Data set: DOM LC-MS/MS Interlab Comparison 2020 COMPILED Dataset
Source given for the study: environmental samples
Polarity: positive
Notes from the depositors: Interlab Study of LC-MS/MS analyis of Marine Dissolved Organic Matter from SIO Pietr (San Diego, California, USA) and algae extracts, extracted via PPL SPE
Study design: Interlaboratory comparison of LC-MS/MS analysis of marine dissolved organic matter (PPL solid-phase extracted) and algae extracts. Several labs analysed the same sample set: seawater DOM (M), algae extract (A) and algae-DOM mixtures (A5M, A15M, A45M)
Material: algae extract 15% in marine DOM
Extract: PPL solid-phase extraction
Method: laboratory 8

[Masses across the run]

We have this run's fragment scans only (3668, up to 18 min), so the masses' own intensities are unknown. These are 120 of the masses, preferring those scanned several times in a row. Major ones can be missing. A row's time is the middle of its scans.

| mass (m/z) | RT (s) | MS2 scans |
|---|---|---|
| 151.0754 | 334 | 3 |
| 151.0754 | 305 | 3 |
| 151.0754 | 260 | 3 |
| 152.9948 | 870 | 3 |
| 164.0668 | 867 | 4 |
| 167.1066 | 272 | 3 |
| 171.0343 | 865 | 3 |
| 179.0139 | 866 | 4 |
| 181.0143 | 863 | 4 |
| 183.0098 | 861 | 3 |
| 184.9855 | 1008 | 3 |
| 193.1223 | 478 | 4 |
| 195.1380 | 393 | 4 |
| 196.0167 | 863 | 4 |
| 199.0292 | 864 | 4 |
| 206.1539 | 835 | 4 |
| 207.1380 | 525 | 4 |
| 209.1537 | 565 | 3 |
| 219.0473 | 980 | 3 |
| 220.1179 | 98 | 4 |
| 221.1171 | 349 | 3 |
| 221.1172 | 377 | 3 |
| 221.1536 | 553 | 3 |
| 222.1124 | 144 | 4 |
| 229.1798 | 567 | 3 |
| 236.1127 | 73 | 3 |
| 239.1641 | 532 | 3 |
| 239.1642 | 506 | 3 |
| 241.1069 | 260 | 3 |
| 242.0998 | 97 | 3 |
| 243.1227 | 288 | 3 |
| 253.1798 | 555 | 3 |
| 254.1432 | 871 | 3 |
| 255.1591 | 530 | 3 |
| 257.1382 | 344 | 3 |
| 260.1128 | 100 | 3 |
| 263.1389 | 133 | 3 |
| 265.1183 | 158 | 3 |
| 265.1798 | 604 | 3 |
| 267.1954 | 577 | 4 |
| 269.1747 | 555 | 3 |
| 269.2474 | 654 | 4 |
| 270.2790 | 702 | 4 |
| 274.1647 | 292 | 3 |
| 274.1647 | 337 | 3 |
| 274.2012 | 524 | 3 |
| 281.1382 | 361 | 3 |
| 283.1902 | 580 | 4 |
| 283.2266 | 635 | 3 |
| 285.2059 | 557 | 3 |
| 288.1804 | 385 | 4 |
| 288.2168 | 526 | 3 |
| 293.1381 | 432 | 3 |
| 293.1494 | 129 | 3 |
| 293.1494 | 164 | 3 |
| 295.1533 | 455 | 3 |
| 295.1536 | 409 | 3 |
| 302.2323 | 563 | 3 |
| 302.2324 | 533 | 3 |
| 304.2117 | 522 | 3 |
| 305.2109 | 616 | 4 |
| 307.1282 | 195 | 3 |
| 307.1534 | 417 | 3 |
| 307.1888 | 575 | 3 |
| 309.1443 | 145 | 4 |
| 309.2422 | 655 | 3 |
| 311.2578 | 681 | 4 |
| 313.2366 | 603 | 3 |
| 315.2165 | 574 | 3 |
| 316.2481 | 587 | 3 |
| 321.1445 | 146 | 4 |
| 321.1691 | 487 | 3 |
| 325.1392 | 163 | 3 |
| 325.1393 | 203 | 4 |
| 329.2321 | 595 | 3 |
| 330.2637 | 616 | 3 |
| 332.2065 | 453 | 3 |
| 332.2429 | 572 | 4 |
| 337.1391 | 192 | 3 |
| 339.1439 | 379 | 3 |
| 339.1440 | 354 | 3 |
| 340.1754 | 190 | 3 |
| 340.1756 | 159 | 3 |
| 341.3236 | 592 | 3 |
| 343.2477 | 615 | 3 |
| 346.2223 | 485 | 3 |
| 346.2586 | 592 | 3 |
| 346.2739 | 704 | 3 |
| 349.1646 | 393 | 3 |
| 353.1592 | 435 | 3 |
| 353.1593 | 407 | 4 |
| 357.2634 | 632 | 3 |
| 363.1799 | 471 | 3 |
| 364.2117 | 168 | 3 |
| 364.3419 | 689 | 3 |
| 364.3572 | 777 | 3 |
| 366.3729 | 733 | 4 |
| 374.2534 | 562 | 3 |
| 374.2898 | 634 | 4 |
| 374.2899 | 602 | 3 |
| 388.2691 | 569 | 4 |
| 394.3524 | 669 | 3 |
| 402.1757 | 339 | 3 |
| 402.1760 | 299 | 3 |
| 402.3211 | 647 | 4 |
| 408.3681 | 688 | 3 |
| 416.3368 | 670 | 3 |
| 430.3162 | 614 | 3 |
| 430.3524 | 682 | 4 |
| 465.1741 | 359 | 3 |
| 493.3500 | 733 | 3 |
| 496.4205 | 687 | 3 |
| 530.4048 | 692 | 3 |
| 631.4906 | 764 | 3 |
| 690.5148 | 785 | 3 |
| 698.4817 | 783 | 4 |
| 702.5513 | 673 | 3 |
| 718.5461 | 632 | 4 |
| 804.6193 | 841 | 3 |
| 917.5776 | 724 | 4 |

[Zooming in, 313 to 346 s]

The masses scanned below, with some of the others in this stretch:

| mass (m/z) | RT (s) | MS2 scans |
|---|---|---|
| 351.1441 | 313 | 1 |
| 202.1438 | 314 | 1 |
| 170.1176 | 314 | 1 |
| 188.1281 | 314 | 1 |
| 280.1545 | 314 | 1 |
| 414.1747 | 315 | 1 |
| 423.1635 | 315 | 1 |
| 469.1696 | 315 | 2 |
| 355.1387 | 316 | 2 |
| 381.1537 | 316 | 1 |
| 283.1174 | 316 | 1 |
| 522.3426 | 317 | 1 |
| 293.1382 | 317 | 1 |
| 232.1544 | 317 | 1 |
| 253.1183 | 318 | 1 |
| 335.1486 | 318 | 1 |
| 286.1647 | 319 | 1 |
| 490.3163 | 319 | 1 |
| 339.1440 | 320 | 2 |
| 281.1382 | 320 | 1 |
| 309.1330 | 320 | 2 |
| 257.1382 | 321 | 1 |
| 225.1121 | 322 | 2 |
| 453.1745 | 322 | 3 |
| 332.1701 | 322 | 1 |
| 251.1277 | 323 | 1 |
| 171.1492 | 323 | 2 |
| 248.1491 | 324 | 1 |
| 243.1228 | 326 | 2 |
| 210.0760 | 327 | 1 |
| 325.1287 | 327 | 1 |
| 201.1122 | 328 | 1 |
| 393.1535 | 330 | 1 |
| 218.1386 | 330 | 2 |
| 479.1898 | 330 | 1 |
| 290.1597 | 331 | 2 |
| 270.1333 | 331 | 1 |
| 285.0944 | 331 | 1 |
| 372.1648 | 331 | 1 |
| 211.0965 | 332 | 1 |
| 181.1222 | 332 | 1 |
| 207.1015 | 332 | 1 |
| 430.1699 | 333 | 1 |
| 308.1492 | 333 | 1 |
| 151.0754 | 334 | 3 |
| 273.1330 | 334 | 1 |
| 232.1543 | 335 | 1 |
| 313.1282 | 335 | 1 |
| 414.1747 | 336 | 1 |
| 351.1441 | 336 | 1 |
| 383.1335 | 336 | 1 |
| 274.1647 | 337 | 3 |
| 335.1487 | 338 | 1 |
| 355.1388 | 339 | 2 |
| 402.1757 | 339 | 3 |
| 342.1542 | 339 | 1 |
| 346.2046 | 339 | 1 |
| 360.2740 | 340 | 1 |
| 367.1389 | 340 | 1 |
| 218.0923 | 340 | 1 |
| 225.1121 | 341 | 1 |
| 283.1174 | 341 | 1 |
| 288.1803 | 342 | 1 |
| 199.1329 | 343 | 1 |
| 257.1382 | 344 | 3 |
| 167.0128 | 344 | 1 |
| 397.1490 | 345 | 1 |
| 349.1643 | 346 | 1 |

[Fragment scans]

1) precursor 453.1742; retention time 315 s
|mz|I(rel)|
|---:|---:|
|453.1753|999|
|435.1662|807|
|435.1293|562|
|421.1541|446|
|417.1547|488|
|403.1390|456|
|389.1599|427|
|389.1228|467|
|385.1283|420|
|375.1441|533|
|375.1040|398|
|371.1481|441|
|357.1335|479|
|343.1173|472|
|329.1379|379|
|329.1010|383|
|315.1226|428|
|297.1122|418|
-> Ion formula probably C22H29O10+. This scan alone may not settle the call.
Peaks: 315.1226 = C18H19O5+; 343.1173 = C19H19O6+; 357.1335 = C20H21O6+; 375.1441 = C20H23O7+ (loss of C2H6O3); 385.1283 = C21H21O7+; 389.1228 = C20H21O8+; 389.1599 = C21H25O7+ (loss of CH2O2 + H2O); 403.1390 = C21H23O8+; 417.1547 = C22H25O8+ (loss of 2 H2O); 435.1662 = C22H27O9+ (loss of H2O); 453.1753 = precursor

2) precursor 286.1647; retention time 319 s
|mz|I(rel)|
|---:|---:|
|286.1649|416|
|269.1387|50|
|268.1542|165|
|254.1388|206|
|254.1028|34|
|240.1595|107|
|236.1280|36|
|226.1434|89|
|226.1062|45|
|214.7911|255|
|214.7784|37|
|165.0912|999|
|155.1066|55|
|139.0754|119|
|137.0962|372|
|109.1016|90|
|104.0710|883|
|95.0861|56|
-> The ion is C14H24NO5+.
Peaks: 95.0861 = C7H11+; 104.0710 = C4H10NO2+; 109.1016 = C8H13+; 137.0962 = C9H13O+; 139.0754 = C8H11O2+; 155.1066 = C9H15O2+; 165.0912 = C10H13O2+; 226.1434 = C12H20NO3+ (loss of C2H4O2); 240.1595 = C13H22NO3+ (loss of CH2O2); 254.1388 = C13H20NO4+ (loss of CH4O); 268.1542 = C14H22NO4+ (loss of H2O); 269.1387 = C14H21O5+ (loss of NH3); 286.1649 = precursor

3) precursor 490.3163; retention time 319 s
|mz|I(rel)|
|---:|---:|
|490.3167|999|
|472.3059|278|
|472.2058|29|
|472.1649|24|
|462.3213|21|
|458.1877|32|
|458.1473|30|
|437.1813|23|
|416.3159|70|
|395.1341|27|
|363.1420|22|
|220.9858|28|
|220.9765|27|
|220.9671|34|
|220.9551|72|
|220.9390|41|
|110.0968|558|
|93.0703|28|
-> Mass differences fit H2O to 472.3059. Ranked ion formulas (unconfirmed): C28H44NO6+, score 0.96. Assuming C28H44NO6+: fragments: 472.3059 C28H42NO5+, 416.3159 C26H42NO3+, 110.0968 C7H12N+, 93.0703 C7H9+.

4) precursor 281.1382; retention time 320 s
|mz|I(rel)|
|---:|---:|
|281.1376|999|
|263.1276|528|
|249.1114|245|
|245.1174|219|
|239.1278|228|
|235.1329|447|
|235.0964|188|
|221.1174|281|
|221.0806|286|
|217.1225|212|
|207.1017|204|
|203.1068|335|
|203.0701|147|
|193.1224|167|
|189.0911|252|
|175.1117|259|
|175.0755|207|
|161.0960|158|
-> The ion is C15H21O5+.
Peaks: 161.0960 = C11H13O+; 175.0755 = C11H11O2+; 175.1117 = C12H15O+; 189.0911 = C12H13O2+ (loss of C3H8O3); 193.1224 = C12H17O2+ (loss of C3H4O3); 203.0701 = C12H11O3+; 203.1068 = C13H15O2+ (loss of C2H6O3); 207.1017 = C12H15O3+ (loss of C3H6O2); 217.1225 = C14H17O2+ (loss of CH2O2 + H2O); 221.0806 = C12H13O4+ (loss of C3H8O); 221.1174 = C13H17O3+ (loss of C2H4O2); 235.0964 = C13H15O4+ (loss of C2H6O); 235.1329 = C14H19O3+ (loss of CH2O2); 239.1278 = C13H19O4+ (loss of C2H2O); 245.1174 = C15H17O3+ (loss of 2 H2O); 263.1276 = C15H19O4+ (loss of H2O); 281.1376 = precursor

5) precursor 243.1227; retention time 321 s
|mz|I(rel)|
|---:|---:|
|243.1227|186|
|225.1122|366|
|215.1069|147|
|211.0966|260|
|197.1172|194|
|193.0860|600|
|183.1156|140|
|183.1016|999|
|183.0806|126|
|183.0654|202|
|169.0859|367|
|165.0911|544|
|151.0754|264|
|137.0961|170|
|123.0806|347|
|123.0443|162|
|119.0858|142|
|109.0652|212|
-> Ion C12H19O5+, likely [M+H]+ of C12H18O5; structure open.
Peaks: 109.0652 = C7H9O+; 119.0858 = C9H11+; 123.0443 = C7H7O2+; 123.0806 = C8H11O+; 137.0961 = C9H13O+; 151.0754 = C9H11O2+ (loss of C3H8O3); 165.0911 = C10H13O2+ (loss of C2H6O3); 169.0859 = C9H13O3+ (loss of C3H6O2); 183.0654 = C9H11O4+ (loss of C3H8O); 183.1016 = C10H15O3+ (loss of C2H4O2); 193.0860 = C11H13O3+; 197.1172 = C11H17O3+ (loss of CH2O2); 211.0966 = C11H15O4+ (loss of CH4O); 225.1122 = C12H17O4+ (loss of H2O); 243.1227 = precursor

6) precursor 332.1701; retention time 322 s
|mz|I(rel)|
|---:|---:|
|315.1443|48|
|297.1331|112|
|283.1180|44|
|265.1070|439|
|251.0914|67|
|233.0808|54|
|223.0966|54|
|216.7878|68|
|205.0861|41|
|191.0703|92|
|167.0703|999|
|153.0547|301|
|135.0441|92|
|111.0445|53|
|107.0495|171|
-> Ion C15H26NO7+, likely [M+NH4]+ of C15H22O7; structure open.
Peaks: 107.0495 = C7H7O+; 111.0445 = C6H7O2+; 135.0441 = C8H7O2+; 153.0547 = C8H9O3+; 167.0703 = C9H11O3+; 205.0861 = C12H13O3+; 223.0966 = C12H15O4+; 233.0808 = C13H13O4+; 251.0914 = C13H15O5+; 265.1070 = C14H17O5+; 283.1180 = C14H19O6+; 297.1331 = C15H21O6+ (loss of H2O + NH3); 315.1443 = C15H23O7+ (loss of NH3)

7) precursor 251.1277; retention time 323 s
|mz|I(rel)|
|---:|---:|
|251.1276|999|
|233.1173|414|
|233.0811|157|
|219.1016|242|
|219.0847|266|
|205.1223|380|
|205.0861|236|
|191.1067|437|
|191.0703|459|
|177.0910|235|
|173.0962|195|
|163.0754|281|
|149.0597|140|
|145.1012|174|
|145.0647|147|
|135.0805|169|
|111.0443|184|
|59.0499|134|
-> The ion is C14H19O4+.
Peaks: 59.0499 = C3H7O+; 111.0443 = C6H7O2+; 135.0805 = C9H11O+; 145.0647 = C10H9O+; 145.1012 = C11H13+; 149.0597 = C9H9O2+; 163.0754 = C10H11O2+ (loss of C4H8O2); 173.0962 = C12H13O+ (loss of C2H6O3); 177.0910 = C11H13O2+ (loss of C3H6O2); 191.0703 = C11H11O3+ (loss of C3H8O); 191.1067 = C12H15O2+ (loss of C2H4O2); 205.0861 = C12H13O3+ (loss of C2H6O); 205.1223 = C13H17O2+ (loss of CH2O2); 219.1016 = C13H15O3+ (loss of CH4O); 233.1173 = C14H17O3+ (loss of H2O); 251.1276 = precursor

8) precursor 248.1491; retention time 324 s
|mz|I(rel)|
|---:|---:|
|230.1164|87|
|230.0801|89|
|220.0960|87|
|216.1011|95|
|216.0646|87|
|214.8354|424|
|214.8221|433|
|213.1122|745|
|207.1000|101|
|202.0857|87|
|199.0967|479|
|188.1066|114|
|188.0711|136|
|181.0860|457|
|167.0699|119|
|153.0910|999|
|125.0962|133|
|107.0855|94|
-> Ion C11H22NO5+, likely [M+NH4]+ of C11H18O5; structure open.
Peaks: 107.0855 = C8H11+; 125.0962 = C8H13O+; 153.0910 = C9H13O2+; 167.0699 = C9H11O3+; 181.0860 = C10H13O3+; 199.0967 = C10H15O4+; 213.1122 = C11H17O4+ (loss of H2O + NH3)

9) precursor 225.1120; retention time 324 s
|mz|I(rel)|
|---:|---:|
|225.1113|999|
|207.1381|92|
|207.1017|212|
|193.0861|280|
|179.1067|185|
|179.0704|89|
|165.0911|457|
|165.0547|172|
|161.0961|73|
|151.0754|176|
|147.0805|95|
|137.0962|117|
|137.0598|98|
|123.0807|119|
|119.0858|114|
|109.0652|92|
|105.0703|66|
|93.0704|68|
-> Elutes with scan 5, and together they fit one molecule, C12H18O5, as [M+H]+ there and [M+H-H2O]+ here. That would make the ion C12H17O4+.
Peaks: 93.0704 = C7H9+; 105.0703 = C8H9+; 109.0652 = C7H9O+; 119.0858 = C9H11+; 123.0807 = C8H11O+; 137.0598 = C8H9O2+ (loss of C4H8O2); 137.0962 = C9H13O+ (loss of C3H4O3); 147.0805 = C10H11O+ (loss of C2H6O3); 151.0754 = C9H11O2+ (loss of C3H6O2); 161.0961 = C11H13O+ (loss of CH2O2 + H2O); 165.0547 = C9H9O3+ (loss of C3H8O); 165.0911 = C10H13O2+ (loss of C2H4O2); 179.0704 = C10H11O3+ (loss of C2H6O); 179.1067 = C11H15O2+ (loss of CH2O2); 193.0861 = C11H13O3+ (loss of CH4O); 207.1017 = C12H15O3+ (loss of H2O); 225.1113 = precursor

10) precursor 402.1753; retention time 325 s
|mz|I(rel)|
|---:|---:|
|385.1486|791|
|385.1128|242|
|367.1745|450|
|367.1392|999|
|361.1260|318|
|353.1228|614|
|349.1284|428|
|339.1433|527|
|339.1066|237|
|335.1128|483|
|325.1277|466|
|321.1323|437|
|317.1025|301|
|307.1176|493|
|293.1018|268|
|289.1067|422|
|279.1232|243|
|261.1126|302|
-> Ion C18H28NO9+, likely [M+NH4]+ of C18H24O9; structure open.
Peaks: 261.1126 = C15H17O4+; 279.1232 = C15H19O5+; 293.1018 = C15H17O6+; 307.1176 = C16H19O6+; 317.1025 = C17H17O6+; 335.1128 = C17H19O7+; 349.1284 = C18H21O7+ (loss of 2 H2O + NH3); 353.1228 = C17H21O8+; 367.1392 = C18H23O8+ (loss of H2O + NH3)

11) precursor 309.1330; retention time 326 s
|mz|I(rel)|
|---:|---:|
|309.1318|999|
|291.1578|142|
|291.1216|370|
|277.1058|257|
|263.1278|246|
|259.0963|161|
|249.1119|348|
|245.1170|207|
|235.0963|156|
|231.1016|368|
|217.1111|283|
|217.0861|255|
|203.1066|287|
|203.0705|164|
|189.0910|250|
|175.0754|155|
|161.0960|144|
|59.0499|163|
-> Mass differences fit CH2O2 to 263.1278, C2H4O2 to 249.1119, CH2O2 + H2O to 245.1170. By mass alone: 161.0960 C11H13O+.

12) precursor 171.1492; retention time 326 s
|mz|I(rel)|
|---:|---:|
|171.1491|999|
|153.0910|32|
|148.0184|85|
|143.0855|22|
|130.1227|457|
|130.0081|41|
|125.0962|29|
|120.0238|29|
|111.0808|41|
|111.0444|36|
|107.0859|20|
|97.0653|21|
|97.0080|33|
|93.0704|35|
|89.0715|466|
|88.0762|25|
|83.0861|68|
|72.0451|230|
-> The ion is C9H19N2O+. This scan alone may not settle the call.
Peaks: 72.0451 = C3H6NO+ (loss of C6H13N); 83.0861 = C6H11+ (loss of C3H8N2O); 88.0762 = C4H10NO+ (loss of C5H9N); 89.0715 = C3H9N2O+ (loss of C6H10); 93.0704 = C7H9+; 97.0653 = C6H9O+ (loss of C3H10N2); 107.0859 = C8H11+; 111.0808 = C7H11O+ (loss of C2H8N2); 125.0962 = C8H13O+ (loss of CH6N2); 130.1227 = C7H16NO+ (loss of C2H3N); 171.1491 = precursor

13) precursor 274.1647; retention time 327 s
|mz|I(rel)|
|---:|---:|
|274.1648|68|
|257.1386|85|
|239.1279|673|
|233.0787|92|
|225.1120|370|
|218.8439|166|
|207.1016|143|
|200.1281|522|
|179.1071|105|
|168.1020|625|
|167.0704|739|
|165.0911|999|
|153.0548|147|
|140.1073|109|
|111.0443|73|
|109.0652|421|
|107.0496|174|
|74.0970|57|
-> The ion is C13H24NO5+.
Peaks: 107.0496 = C7H7O+; 109.0652 = C7H9O+; 111.0443 = C6H7O2+; 165.0911 = C10H13O2+; 168.1020 = C9H14NO2+; 179.1071 = C11H15O2+; 200.1281 = C10H18NO3+ (loss of C3H6O2); 207.1016 = C12H15O3+; 225.1120 = C12H17O4+; 239.1279 = C13H19O4+ (loss of H2O + NH3); 257.1386 = C13H21O5+ (loss of NH3); 274.1648 = precursor

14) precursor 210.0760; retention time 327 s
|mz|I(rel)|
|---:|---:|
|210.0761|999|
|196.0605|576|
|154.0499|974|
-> The ion is C10H12NO4+.
Peaks: 154.0499 = C7H8NO3+ (loss of C3H4O); 196.0605 = C9H10NO4+ (loss of CH2); 210.0761 = precursor

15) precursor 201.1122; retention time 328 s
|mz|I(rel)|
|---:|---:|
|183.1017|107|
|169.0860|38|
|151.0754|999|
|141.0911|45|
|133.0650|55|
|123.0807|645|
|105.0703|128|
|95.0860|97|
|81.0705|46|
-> The ion is C10H17O4+.
Peaks: 81.0705 = C6H9+; 95.0860 = C7H11+; 105.0703 = C8H9+; 123.0807 = C8H11O+ (loss of C2H6O3); 133.0650 = C9H9O+; 141.0911 = C8H13O2+ (loss of C2H4O2); 151.0754 = C9H11O2+; 183.1017 = C10H15O3+ (loss of H2O)

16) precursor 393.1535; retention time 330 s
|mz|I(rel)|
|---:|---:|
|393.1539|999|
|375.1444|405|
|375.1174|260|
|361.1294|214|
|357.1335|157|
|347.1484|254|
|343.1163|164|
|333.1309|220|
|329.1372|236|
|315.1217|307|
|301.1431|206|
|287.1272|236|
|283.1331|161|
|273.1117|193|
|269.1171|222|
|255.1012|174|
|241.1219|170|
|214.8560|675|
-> Ion C20H25O8+, likely [M+H]+ of C20H24O8; structure open.

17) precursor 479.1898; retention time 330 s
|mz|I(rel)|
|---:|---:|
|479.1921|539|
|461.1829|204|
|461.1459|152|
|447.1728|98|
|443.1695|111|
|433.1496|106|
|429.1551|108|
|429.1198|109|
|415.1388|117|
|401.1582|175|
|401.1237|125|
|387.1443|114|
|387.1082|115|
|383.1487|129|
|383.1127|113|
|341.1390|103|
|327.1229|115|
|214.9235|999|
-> Mass differences fit 2 H2O to 443.1695, C2H6O to 433.1496.

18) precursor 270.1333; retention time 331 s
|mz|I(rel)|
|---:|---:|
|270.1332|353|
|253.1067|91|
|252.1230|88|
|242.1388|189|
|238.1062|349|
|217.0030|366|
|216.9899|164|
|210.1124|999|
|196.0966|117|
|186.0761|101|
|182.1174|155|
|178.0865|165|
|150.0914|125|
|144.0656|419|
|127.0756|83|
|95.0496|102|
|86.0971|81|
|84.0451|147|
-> The ion is C13H20NO5+.
Peaks: 84.0451 = C4H6NO+; 86.0971 = C5H12N+; 95.0496 = C6H7O+; 127.0756 = C7H11O2+; 144.0656 = C6H10NO3+; 150.0914 = C9H12NO+; 178.0865 = C10H12NO2+ (loss of C3H8O3); 182.1174 = C10H16NO2+ (loss of C3H4O3); 186.0761 = C8H12NO4+ (loss of C5H8O); 196.0966 = C10H14NO3+ (loss of C3H6O2); 210.1124 = C11H16NO3+ (loss of C2H4O2); 242.1388 = C12H20NO4+ (loss of CO); 252.1230 = C13H18NO4+ (loss of H2O); 253.1067 = C13H17O5+ (loss of NH3); 270.1332 = precursor

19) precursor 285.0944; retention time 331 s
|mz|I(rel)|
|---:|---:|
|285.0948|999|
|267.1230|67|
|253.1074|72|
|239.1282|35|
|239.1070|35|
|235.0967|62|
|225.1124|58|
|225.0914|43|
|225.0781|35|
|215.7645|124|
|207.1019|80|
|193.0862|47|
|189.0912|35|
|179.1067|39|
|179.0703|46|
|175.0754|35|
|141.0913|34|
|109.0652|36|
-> The ion is C11H18NaO7+. Another ion of the same compound would help confirm this.

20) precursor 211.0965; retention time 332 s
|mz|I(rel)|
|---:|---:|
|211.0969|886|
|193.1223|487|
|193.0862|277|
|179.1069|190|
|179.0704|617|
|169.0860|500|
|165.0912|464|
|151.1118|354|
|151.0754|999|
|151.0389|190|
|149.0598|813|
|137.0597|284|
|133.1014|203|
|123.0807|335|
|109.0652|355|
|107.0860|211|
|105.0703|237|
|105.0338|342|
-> The ion is C11H15O4+.
Peaks: 105.0338 = C7H5O+; 105.0703 = C8H9+; 107.0860 = C8H11+; 109.0652 = C7H9O+; 123.0807 = C8H11O+ (loss of C3H4O3); 133.1014 = C10H13+ (loss of CH2O4); 137.0597 = C8H9O2+ (loss of C3H6O2); 149.0598 = C9H9O2+ (loss of C2H6O2); 151.0389 = C8H7O3+ (loss of C3H8O); 151.0754 = C9H11O2+ (loss of C2H4O2); 165.0912 = C10H13O2+ (loss of CH2O2); 169.0860 = C9H13O3+ (loss of C2H2O); 179.0704 = C10H11O3+ (loss of CH4O); 193.0862 = C11H13O3+ (loss of H2O); 211.0969 = precursor

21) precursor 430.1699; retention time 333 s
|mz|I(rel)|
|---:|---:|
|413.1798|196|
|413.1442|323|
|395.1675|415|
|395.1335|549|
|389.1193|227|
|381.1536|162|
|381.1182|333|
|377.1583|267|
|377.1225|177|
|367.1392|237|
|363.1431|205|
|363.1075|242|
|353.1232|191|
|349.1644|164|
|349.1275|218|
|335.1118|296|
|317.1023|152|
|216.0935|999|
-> Ion C19H28NO10+, likely [M+NH4]+ of C19H24O10; structure open.
Peaks: 216.0935 = C17H12+•; 317.1023 = C17H17O6+; 353.1232 = C17H21O8+ (loss of C2H7NO2); 363.1075 = C18H19O8+; 367.1392 = C18H23O8+ (loss of CH5NO2); 381.1182 = C18H21O9+; 395.1335 = C19H23O9+ (loss of H2O + NH3); 413.1442 = C19H25O10+ (loss of NH3)

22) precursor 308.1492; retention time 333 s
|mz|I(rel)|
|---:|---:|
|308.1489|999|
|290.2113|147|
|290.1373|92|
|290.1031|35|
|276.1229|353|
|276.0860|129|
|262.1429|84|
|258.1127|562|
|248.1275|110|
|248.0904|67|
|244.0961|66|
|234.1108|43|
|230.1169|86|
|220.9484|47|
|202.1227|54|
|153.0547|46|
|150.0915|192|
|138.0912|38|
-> Ion C16H22NO5+, likely [M+H]+ of C16H21NO5; structure open.
Peaks: 138.0912 = C8H12NO+; 150.0915 = C9H12NO+; 153.0547 = C8H9O3+; 202.1227 = C13H16NO+; 258.1127 = C15H16NO3+; 276.1229 = C15H18NO4+ (loss of CH4O); 308.1489 = precursor

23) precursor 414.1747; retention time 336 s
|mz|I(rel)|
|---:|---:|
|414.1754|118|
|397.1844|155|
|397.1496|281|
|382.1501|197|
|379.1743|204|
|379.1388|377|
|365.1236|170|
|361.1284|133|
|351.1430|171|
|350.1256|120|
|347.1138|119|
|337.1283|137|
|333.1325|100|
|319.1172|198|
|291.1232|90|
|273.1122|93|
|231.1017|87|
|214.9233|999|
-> Ion formula probably C19H28NO9+. This scan alone may not settle the call.

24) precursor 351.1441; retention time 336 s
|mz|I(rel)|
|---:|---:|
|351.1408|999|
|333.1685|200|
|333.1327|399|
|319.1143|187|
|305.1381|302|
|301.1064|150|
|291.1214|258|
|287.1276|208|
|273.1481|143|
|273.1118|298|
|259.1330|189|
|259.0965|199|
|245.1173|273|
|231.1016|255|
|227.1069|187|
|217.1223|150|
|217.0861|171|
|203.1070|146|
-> No annotation.

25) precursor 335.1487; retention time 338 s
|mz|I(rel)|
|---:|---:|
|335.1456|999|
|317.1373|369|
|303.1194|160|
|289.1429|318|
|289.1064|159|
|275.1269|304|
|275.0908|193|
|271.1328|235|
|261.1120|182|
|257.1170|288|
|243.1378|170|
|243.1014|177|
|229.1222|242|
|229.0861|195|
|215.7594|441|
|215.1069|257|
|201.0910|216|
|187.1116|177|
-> Mass differences fit CH2O2 to 289.1429, C2H6O to 289.1064, CH2O2 + H2O to 271.1328.

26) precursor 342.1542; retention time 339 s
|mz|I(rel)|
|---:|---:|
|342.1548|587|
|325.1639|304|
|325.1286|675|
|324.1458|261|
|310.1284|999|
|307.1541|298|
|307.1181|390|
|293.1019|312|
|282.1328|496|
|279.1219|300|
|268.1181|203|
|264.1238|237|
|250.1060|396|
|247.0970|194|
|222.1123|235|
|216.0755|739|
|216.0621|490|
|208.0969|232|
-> Ion formula probably C16H24NO7+.
Peaks: 208.0969 = C11H14NO3+; 222.1123 = C12H16NO3+; 247.0970 = C14H15O4+; 264.1238 = C14H18NO4+ (loss of C2H6O3); 268.1181 = C13H18NO5+ (loss of C3H6O2); 293.1019 = C15H17O6+; 307.1181 = C16H19O6+ (loss of H2O + NH3); 310.1284 = C15H20NO6+ (loss of CH4O); 324.1458 = C16H22NO6+ (loss of H2O); 325.1286 = C16H21O7+ (loss of NH3); 342.1548 = precursor

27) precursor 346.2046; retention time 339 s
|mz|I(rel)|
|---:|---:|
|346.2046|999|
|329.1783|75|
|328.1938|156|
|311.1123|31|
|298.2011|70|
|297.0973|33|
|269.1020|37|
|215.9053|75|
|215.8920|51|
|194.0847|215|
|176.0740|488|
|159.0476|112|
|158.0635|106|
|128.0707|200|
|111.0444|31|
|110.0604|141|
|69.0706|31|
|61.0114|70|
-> Ion C17H32NO4S+; neutral C17H31NO4S, RDBE 3; structure open.
Peaks: 61.0114 = C2H5S+; 69.0706 = C5H9+; 110.0604 = C6H8NO+; 111.0444 = C6H7O2+; 128.0707 = C6H10NO2+; 158.0635 = C7H12NOS+; 159.0476 = C7H11O2S+; 176.0740 = C7H14NO2S+; 194.0847 = C7H16NO3S+; 298.2011 = C16H28NO4+ (loss of CH4S); 328.1938 = C17H30NO3S+ (loss of H2O); 329.1783 = C17H29O4S+ (loss of NH3); 346.2046 = precursor

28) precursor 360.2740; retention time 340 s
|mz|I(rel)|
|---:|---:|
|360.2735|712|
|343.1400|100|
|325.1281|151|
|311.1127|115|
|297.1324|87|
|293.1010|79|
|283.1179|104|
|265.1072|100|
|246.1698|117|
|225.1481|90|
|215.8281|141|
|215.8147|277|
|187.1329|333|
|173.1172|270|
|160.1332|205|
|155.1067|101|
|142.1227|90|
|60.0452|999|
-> Ion C19H38NO5+, likely [M+H]+ of C19H37NO5; structure open.
Peaks: 60.0452 = C2H6NO+; 142.1227 = C8H16NO+; 155.1067 = C9H15O2+; 160.1332 = C8H18NO2+; 173.1172 = C9H17O3+; 187.1329 = C10H19O3+; 246.1698 = C12H24NO4+; 360.2735 = precursor

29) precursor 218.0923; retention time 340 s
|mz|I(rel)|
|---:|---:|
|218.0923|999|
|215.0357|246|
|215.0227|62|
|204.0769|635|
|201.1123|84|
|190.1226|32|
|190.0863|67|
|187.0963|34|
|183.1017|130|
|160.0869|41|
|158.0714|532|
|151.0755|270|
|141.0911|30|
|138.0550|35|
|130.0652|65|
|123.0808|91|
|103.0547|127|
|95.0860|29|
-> Ion C11H12N3O2+, likely [M+H]+ of C11H11N3O2; structure open.
Peaks: 103.0547 = C8H7+; 123.0808 = C8H11O+ (loss of C3HN3O); 130.0652 = C9H8N+ (loss of C2H4N2O2); 138.0550 = C7H8NO2+ (loss of C4H4N2); 151.0755 = C9H11O2+ (loss of C2HN3); 158.0714 = C9H8N3+ (loss of C2H4O2); 160.0869 = C9H10N3+ (loss of C2H2O2); 204.0769 = C10H10N3O2+ (loss of CH2); 218.0923 = precursor

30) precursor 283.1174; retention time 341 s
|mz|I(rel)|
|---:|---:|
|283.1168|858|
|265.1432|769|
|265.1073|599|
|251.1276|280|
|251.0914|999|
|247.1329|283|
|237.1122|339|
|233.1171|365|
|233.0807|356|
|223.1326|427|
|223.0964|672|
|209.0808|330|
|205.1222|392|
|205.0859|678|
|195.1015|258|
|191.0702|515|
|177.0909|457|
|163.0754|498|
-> The ion is C14H19O6+.
Peaks: 163.0754 = C10H11O2+; 177.0909 = C11H13O2+; 191.0702 = C11H11O3+ (loss of C3H8O3); 195.1015 = C11H15O3+ (loss of C3H4O3); 205.0859 = C12H13O3+ (loss of C2H6O3); 205.1222 = C13H17O2+ (loss of CH2O4); 209.0808 = C11H13O4+ (loss of C3H6O2); 223.0964 = C12H15O4+ (loss of C2H4O2); 233.0807 = C13H13O4+; 237.1122 = C13H17O4+ (loss of CH2O2); 251.0914 = C13H15O5+ (loss of CH4O); 265.1073 = C14H17O5+ (loss of H2O); 283.1168 = precursor

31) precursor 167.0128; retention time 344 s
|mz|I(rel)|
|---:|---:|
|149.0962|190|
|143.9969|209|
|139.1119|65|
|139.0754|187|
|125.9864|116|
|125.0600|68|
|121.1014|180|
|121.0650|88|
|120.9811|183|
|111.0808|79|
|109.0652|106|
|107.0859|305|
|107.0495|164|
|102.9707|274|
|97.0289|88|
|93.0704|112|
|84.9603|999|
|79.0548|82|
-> Likely calcium adduct ion: CaC5H7N2O2+.

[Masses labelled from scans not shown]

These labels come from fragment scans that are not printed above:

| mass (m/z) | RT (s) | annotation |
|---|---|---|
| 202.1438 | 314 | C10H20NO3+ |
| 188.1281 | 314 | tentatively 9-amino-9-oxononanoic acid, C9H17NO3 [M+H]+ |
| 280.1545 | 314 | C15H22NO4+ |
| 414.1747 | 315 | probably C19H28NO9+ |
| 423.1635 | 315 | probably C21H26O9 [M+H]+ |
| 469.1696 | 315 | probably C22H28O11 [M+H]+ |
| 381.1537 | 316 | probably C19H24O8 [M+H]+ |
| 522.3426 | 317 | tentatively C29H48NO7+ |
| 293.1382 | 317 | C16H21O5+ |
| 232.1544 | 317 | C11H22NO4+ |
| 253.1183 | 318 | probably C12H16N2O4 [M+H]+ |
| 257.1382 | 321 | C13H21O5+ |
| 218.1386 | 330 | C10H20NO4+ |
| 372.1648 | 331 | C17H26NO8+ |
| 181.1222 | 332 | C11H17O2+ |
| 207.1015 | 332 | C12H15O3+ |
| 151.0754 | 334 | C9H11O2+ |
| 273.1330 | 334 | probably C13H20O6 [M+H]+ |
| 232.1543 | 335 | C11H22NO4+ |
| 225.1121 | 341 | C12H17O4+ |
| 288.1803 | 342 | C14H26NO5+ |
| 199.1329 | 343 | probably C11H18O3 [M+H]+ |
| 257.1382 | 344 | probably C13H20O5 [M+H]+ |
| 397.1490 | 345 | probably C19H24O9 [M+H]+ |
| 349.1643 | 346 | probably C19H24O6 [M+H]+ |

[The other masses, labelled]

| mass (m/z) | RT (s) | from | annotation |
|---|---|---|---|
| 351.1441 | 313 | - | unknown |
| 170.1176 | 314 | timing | probably [M+H-H2O]+ of the molecule that gives 188.1281 (tentatively 9-amino-9-oxononanoic acid) |
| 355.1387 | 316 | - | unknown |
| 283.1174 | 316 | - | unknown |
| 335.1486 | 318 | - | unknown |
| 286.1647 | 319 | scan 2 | C14H24NO5+ |
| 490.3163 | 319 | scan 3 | unknown |
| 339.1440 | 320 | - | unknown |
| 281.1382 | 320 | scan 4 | C15H21O5+ |
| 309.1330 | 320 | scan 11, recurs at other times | unknown (perhaps background, or a peak's tail) |
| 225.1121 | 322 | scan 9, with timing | probably [M+H-H2O]+ of the molecule that gives 243.1228 (C12H18O5) |
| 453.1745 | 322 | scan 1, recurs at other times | tentatively C22H29O10+ (perhaps background, or a peak's tail) |
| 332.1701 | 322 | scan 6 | probably C15H22O7 [M+NH4]+ |
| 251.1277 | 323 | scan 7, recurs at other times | C14H19O4+ (perhaps background, or a peak's tail) |
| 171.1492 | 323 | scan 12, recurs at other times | probably C9H19N2O+ (perhaps background, or a peak's tail) |
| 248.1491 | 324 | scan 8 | probably C11H18O5 [M+NH4]+ |
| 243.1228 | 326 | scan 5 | probably C12H18O5 [M+H]+ |
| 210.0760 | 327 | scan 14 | C10H12NO4+ |
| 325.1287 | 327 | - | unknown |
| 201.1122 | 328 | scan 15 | C10H17O4+ |
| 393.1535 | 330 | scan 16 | probably C20H24O8 [M+H]+ |
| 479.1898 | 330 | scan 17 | unknown |
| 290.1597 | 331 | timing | probably [M+NH4]+ of the molecule that gives 273.1330 (C13H20O6) |
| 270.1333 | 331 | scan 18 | C13H20NO5+ |
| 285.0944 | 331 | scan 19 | probably C11H18NaO7+ |
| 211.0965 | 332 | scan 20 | C11H15O4+ |
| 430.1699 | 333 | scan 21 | probably C19H24O10 [M+NH4]+ |
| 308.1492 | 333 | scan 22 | probably C16H21NO5 [M+H]+ |
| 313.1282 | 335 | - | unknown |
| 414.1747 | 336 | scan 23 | tentatively C19H28NO9+ |
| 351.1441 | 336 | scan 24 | unknown |
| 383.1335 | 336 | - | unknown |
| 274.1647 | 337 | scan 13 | C13H24NO5+ |
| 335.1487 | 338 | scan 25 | unknown |
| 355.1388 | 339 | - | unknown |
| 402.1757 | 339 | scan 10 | probably C18H24O9 [M+NH4]+ |
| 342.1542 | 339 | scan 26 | tentatively C16H24NO7+ |
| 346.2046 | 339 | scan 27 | C17H32NO4S+ |
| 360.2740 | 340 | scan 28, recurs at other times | probably C19H37NO5 [M+H]+ (perhaps background, or a peak's tail) |
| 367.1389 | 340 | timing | probably [M+H-H2O]+ of the molecule that gives 402.1757 (C18H24O9) |
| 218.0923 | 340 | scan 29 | probably C11H11N3O2 [M+H]+ |
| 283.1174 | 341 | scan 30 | C14H19O6+ |
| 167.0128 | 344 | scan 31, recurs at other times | probably a calcium adduct ion (perhaps background, or a peak's tail) |

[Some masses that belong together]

- At 314 s, 2 masses probably come from one molecule, tentatively 9-amino-9-oxononanoic acid (C9H17NO3): 188.1281 [M+H]+ and 170.1176 [M+H-H2O]+.
- At 326 s, 2 masses probably come from one molecule, C12H18O5: 243.1228 [M+H]+ and 225.1121 [M+H-H2O]+.
- At 334 s, 2 masses probably come from one molecule, C13H20O6: 273.1330 [M+H]+ and 290.1597 [M+NH4]+.
- At 339 s, 2 masses probably come from one molecule, C18H24O9: 402.1757 [M+NH4]+ and 367.1389 [M+H-H2O]+.